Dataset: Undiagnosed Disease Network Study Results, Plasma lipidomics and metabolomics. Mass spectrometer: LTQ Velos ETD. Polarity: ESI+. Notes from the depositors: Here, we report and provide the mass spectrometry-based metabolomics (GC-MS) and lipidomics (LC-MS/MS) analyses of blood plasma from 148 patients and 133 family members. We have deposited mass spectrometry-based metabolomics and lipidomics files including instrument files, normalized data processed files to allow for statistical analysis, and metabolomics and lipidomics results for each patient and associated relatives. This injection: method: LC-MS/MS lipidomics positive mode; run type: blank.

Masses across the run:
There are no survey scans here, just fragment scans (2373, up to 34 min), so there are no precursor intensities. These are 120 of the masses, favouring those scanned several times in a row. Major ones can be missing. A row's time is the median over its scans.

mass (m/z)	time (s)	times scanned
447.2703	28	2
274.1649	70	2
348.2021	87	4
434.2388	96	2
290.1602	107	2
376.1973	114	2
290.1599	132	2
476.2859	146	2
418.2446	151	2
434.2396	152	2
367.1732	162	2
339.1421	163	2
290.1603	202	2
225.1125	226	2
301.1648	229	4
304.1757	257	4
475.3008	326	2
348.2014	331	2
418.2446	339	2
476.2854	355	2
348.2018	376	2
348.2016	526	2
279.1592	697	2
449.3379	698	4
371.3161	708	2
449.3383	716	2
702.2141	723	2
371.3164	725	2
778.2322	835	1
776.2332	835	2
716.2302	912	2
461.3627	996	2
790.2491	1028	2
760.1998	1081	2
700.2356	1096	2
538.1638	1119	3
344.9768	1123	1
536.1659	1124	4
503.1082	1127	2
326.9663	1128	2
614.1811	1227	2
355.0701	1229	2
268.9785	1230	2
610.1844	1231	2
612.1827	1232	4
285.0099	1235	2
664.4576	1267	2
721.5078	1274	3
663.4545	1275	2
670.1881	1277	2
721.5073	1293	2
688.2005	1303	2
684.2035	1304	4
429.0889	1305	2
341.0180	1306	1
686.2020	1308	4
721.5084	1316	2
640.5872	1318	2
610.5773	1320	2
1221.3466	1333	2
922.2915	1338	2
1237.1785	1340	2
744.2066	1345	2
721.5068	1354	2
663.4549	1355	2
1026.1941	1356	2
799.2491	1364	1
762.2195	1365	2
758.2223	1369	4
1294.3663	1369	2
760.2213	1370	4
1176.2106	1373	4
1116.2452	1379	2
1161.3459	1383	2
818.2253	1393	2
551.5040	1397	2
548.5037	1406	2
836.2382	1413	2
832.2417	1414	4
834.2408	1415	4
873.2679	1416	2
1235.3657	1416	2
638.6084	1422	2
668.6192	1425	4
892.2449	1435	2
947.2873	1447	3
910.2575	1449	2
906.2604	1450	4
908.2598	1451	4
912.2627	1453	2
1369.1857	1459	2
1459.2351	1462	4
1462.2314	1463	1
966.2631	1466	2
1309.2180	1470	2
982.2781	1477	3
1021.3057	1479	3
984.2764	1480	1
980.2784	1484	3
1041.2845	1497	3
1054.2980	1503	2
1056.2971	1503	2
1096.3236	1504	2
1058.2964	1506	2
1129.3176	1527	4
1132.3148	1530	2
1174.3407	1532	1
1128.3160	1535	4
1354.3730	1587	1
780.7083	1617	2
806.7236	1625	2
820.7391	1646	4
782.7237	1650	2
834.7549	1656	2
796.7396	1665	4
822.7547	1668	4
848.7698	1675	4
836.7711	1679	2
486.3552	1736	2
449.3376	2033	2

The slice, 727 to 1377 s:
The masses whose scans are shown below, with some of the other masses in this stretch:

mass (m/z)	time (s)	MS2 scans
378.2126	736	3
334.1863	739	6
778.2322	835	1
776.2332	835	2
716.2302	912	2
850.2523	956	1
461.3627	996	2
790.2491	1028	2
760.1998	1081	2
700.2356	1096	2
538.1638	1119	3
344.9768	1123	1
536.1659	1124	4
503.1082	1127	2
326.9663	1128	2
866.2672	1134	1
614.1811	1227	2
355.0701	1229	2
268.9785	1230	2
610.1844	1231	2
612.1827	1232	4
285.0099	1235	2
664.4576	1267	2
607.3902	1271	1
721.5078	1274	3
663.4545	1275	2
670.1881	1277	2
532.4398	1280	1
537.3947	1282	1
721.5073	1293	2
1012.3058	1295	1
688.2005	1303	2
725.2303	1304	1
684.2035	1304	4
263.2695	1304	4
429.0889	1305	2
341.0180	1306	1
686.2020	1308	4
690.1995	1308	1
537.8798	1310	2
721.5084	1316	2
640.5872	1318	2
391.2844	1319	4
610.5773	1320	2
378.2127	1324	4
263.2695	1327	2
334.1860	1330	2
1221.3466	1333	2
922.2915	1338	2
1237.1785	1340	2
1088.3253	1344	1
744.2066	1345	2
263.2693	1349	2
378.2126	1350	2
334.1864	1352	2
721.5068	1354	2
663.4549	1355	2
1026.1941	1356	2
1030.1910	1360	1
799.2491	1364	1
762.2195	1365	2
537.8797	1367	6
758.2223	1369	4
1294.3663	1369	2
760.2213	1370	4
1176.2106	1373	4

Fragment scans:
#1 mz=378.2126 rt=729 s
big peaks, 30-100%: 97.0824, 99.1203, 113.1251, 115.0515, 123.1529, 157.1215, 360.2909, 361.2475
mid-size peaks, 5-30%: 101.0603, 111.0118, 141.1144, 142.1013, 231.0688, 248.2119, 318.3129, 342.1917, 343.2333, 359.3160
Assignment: Ion formula probably C17H32NO8+. This scan alone may not settle the call.

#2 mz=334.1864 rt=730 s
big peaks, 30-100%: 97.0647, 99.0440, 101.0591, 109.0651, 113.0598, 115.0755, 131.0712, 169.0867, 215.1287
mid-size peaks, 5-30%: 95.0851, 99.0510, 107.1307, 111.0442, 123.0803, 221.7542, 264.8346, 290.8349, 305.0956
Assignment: Ion C15H28NO7+, likely [M+NH4]+ of C15H24O7; structure open. This scan alone may not settle the call. (p = 0.75).
Peaks: 215.1287 C11H19O4+; 169.0867 C9H13O3+; 131.0712 C6H11O3+; 123.0803 C8H11O+; 115.0755 C6H11O2+; 113.0598 C6H9O2+; 111.0442 C6H7O2+; 109.0651 C7H9O+; 101.0591 C5H9O2+; 99.0440 C5H7O2+; 97.0647 C6H9O+; 95.0851 C7H11+

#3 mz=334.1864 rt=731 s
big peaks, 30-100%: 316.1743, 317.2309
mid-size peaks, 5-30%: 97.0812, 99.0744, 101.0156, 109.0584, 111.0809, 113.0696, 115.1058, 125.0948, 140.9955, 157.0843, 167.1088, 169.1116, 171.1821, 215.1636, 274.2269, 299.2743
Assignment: The ion is C15H28NO7+. This scan alone may not settle the call.

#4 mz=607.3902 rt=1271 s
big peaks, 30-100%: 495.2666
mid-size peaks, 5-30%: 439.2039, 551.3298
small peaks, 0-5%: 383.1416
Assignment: Ion C38H56O4P+, likely [M+H]+ of C38H55O4P; structure open. (p = 0.88).
Peaks: 551.3298 C34H48O4P+; 495.2666 C30H40O4P+; 439.2039 C26H32O4P+
Chance of each structure for C38H55O4P [M+H]+: CC(C)(C)c1ccc(OP(=O)(Oc2ccc(C(C)(C)C)cc2C(C)(C)C)Oc2ccc(C(C)(C)C)cc2C(C)(C)C)cc1 (in silico) (0.16); (2-tert-butylphenyl) bis(2,4-ditert-butylphenyl) phosphate, CC(C)(C)c1ccc(OP(=O)(Oc2ccccc2C(C)(C)C)Oc2ccc(C(C)(C)C)cc2C(C)(C)C)c(C(C)(C)C)c1 (0.04); none of these (0.80)

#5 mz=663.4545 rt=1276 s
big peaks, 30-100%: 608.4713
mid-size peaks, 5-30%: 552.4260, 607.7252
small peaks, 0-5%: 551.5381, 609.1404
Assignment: The ion is C42H64O4P+. This scan alone may not settle the call. Some main peaks are unassigned, so the spectrum may be mixed.

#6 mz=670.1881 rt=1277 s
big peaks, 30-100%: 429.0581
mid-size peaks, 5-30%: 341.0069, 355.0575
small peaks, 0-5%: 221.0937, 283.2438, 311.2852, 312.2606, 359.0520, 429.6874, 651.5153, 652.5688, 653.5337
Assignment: Likely siloxane background ion. This scan alone may not settle the call. (p = 0.93)

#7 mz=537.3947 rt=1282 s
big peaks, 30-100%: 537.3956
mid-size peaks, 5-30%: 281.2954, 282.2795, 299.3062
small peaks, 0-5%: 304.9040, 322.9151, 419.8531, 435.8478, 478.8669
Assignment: Ion formula probably C35H53O4+. This scan alone may not settle the call.

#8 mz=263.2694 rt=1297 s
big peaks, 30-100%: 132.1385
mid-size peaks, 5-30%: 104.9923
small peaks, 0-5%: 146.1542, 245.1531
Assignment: Ion formula probably C14H35N2O2+. (p = 0.74).
Peaks: 132.1385 C7H18NO+

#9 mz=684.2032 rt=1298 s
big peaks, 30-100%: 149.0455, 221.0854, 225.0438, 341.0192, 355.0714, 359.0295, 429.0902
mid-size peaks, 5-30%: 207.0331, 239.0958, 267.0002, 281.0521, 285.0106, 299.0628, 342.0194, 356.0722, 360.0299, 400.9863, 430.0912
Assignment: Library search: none. No formula scored well. Fragments with one fitting formula: 149.0455 C6H5N4O+.

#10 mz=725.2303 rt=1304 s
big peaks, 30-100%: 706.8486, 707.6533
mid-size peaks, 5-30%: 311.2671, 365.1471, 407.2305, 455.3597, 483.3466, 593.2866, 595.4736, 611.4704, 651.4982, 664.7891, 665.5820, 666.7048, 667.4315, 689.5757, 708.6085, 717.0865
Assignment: Ion formula probably C33H41O18+. This scan alone may not settle the call.

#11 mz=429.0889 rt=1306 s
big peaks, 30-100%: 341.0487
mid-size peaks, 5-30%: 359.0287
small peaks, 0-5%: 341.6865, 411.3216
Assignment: Likely siloxane background ion. This scan alone may not settle the call. (p = 0.93)

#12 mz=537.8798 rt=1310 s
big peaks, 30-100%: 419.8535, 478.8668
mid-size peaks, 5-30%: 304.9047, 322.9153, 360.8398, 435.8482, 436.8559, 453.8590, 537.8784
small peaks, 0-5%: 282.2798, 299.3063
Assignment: Likely inorganic or metal-containing ion. (p = 0.80)

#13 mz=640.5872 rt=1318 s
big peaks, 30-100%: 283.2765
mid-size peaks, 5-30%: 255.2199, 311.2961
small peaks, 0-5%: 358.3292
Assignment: The ion is C39H78NO5+. This scan alone may not settle the call. Some main peaks are unassigned, so the spectrum may be mixed.

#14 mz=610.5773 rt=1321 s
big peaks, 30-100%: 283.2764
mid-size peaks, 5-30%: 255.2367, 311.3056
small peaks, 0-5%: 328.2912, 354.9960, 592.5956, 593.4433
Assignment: Ion formula probably C38H76NO4+. This scan alone may not settle the call. Some main peaks are unassigned, so the spectrum may be mixed.

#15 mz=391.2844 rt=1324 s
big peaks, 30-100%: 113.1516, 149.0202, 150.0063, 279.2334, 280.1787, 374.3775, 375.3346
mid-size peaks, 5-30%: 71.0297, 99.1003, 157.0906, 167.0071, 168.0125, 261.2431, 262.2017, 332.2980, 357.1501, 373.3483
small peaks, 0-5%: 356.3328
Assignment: Ion formula probably C24H39O4+. Some main peaks are unassigned, so the spectrum may be mixed.

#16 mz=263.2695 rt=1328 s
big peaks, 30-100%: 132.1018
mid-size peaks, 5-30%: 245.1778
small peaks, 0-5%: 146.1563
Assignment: Ion formula probably C14H35N2O2+. This scan alone may not settle the call. (p = 0.73).
Peaks: 132.1018 C6H14NO2+

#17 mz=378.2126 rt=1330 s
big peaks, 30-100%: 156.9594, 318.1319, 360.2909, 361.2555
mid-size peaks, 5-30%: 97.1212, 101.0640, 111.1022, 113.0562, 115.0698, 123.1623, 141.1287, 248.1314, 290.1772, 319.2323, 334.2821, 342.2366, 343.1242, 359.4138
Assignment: Ion formula probably C17H32NO8+. This scan alone may not settle the call.

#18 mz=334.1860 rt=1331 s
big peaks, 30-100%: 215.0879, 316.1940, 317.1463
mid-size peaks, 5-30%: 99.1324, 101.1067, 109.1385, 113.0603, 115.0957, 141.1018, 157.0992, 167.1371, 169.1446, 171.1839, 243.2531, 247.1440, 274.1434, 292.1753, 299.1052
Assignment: Ion formula probably C15H28NO7+. This scan alone may not settle the call.

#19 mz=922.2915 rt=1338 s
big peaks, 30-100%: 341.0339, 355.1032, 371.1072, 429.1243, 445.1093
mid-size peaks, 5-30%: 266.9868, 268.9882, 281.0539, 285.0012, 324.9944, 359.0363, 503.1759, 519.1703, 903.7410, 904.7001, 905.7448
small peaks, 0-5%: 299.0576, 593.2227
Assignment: Likely siloxane background ion. This scan alone may not settle the call. (p = 0.93)

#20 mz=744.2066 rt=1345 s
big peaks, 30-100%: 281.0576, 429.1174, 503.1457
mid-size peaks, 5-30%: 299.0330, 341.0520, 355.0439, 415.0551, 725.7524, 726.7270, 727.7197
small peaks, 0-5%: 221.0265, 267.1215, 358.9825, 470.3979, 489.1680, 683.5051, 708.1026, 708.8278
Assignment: Likely siloxane background ion. This scan alone may not settle the call. (p = 0.93)

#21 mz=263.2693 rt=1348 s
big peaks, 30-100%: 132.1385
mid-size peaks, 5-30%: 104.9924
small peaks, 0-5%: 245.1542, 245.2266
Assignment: Ion formula probably C14H35N2O2+. (p = 0.74).
Peaks: 132.1385 C7H18NO+

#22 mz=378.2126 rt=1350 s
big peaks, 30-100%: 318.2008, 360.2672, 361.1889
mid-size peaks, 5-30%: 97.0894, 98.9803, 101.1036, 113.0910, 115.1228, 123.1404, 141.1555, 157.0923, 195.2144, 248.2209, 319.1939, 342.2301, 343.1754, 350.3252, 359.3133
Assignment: Ion formula probably C17H32NO8+. This scan alone may not settle the call.

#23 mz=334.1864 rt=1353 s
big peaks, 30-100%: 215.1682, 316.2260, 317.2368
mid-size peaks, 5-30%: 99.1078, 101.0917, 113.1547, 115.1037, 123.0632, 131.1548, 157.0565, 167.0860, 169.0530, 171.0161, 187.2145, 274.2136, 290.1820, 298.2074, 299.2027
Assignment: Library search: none. No formula scored well. Fragments with one fitting formula: 131.1548 C7H19N2+.

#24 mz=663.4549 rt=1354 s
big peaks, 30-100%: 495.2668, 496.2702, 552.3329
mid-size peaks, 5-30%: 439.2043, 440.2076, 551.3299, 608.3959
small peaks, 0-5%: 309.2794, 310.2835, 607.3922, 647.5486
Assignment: Likely Tris(2,4-di-tert-butylphenyl)phosphate, CC(C)(C)c1ccc(OP(=O)(Oc2ccc(C(C)(C)C)cc2C(C)(C)C)Oc2ccc(C(C)(C)C)cc2C(C)(C)C)c(C(C)(C)C)c1 (C42H63O4P, [M+H]+).

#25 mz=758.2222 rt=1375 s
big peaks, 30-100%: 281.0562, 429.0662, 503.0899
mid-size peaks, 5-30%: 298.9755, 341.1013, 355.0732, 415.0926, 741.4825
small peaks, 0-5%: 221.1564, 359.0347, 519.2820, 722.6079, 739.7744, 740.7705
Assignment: Likely siloxane background ion. This scan alone may not settle the call. (p = 0.93)

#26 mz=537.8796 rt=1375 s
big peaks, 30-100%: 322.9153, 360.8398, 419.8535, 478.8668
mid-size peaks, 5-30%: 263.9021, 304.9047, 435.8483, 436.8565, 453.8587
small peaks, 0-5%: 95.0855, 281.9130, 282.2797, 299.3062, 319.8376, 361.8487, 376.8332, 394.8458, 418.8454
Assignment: Likely inorganic or metal-containing ion. (p = 0.80)

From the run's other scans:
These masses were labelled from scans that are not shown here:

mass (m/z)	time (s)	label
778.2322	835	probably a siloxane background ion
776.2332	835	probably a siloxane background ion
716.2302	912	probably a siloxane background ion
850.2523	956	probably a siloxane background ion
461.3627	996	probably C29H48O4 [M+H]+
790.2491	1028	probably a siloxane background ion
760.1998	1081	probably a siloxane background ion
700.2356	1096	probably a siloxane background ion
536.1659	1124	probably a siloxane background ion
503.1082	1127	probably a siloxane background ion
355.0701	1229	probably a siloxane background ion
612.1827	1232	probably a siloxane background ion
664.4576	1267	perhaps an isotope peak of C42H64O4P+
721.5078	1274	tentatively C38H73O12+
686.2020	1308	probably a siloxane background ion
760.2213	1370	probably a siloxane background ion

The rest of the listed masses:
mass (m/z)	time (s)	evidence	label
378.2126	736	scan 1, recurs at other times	tentatively C17H32NO8+ (perhaps background, or a peak's tail)
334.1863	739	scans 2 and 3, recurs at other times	probably C15H24O7 [M+NH4]+ (perhaps background, or a peak's tail)
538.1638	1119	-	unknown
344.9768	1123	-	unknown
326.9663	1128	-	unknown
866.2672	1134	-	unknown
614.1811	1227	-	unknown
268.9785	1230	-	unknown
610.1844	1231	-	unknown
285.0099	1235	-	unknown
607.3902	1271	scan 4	probably C38H55O4P [M+H]+
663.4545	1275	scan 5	probably C42H64O4P+ (the spectrum may be mixed)
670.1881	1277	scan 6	probably a siloxane background ion
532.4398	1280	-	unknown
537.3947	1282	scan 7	tentatively C35H53O4+
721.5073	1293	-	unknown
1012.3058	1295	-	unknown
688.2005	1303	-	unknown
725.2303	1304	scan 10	tentatively C33H41O18+
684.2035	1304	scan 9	unknown
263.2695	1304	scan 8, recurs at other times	tentatively C14H35N2O2+ (perhaps background, or a peak's tail)
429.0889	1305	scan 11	probably a siloxane background ion
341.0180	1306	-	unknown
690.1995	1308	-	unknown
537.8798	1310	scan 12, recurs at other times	probably an inorganic or metal-containing ion (perhaps background, or a peak's tail)
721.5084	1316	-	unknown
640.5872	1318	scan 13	probably C39H78NO5+ (the spectrum may be mixed)
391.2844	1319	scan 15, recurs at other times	tentatively C24H39O4+ (the spectrum may be mixed) (perhaps background, or a peak's tail)
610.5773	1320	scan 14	tentatively C38H76NO4+ (the spectrum may be mixed)
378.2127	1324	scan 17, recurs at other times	tentatively C17H32NO8+ (perhaps background, or a peak's tail)
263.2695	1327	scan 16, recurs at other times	tentatively C14H35N2O2+ (perhaps background, or a peak's tail)
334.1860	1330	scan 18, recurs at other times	tentatively C15H28NO7+ (perhaps background, or a peak's tail)
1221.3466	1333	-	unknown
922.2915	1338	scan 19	probably a siloxane background ion
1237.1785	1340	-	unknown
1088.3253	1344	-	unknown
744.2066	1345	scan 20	probably a siloxane background ion
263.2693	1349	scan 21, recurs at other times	tentatively C14H35N2O2+ (perhaps background, or a peak's tail)
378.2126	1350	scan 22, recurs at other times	tentatively C17H32NO8+ (perhaps background, or a peak's tail)
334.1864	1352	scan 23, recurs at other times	unknown (perhaps background, or a peak's tail)
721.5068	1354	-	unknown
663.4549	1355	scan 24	likely Tris(2,4-di-tert-butylphenyl)phosphate, C42H63O4P [M+H]+, usually a lab contaminant
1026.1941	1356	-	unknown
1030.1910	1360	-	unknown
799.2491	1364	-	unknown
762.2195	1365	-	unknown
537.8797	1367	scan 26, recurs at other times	probably an inorganic or metal-containing ion (perhaps background, or a peak's tail)
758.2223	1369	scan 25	probably a siloxane background ion
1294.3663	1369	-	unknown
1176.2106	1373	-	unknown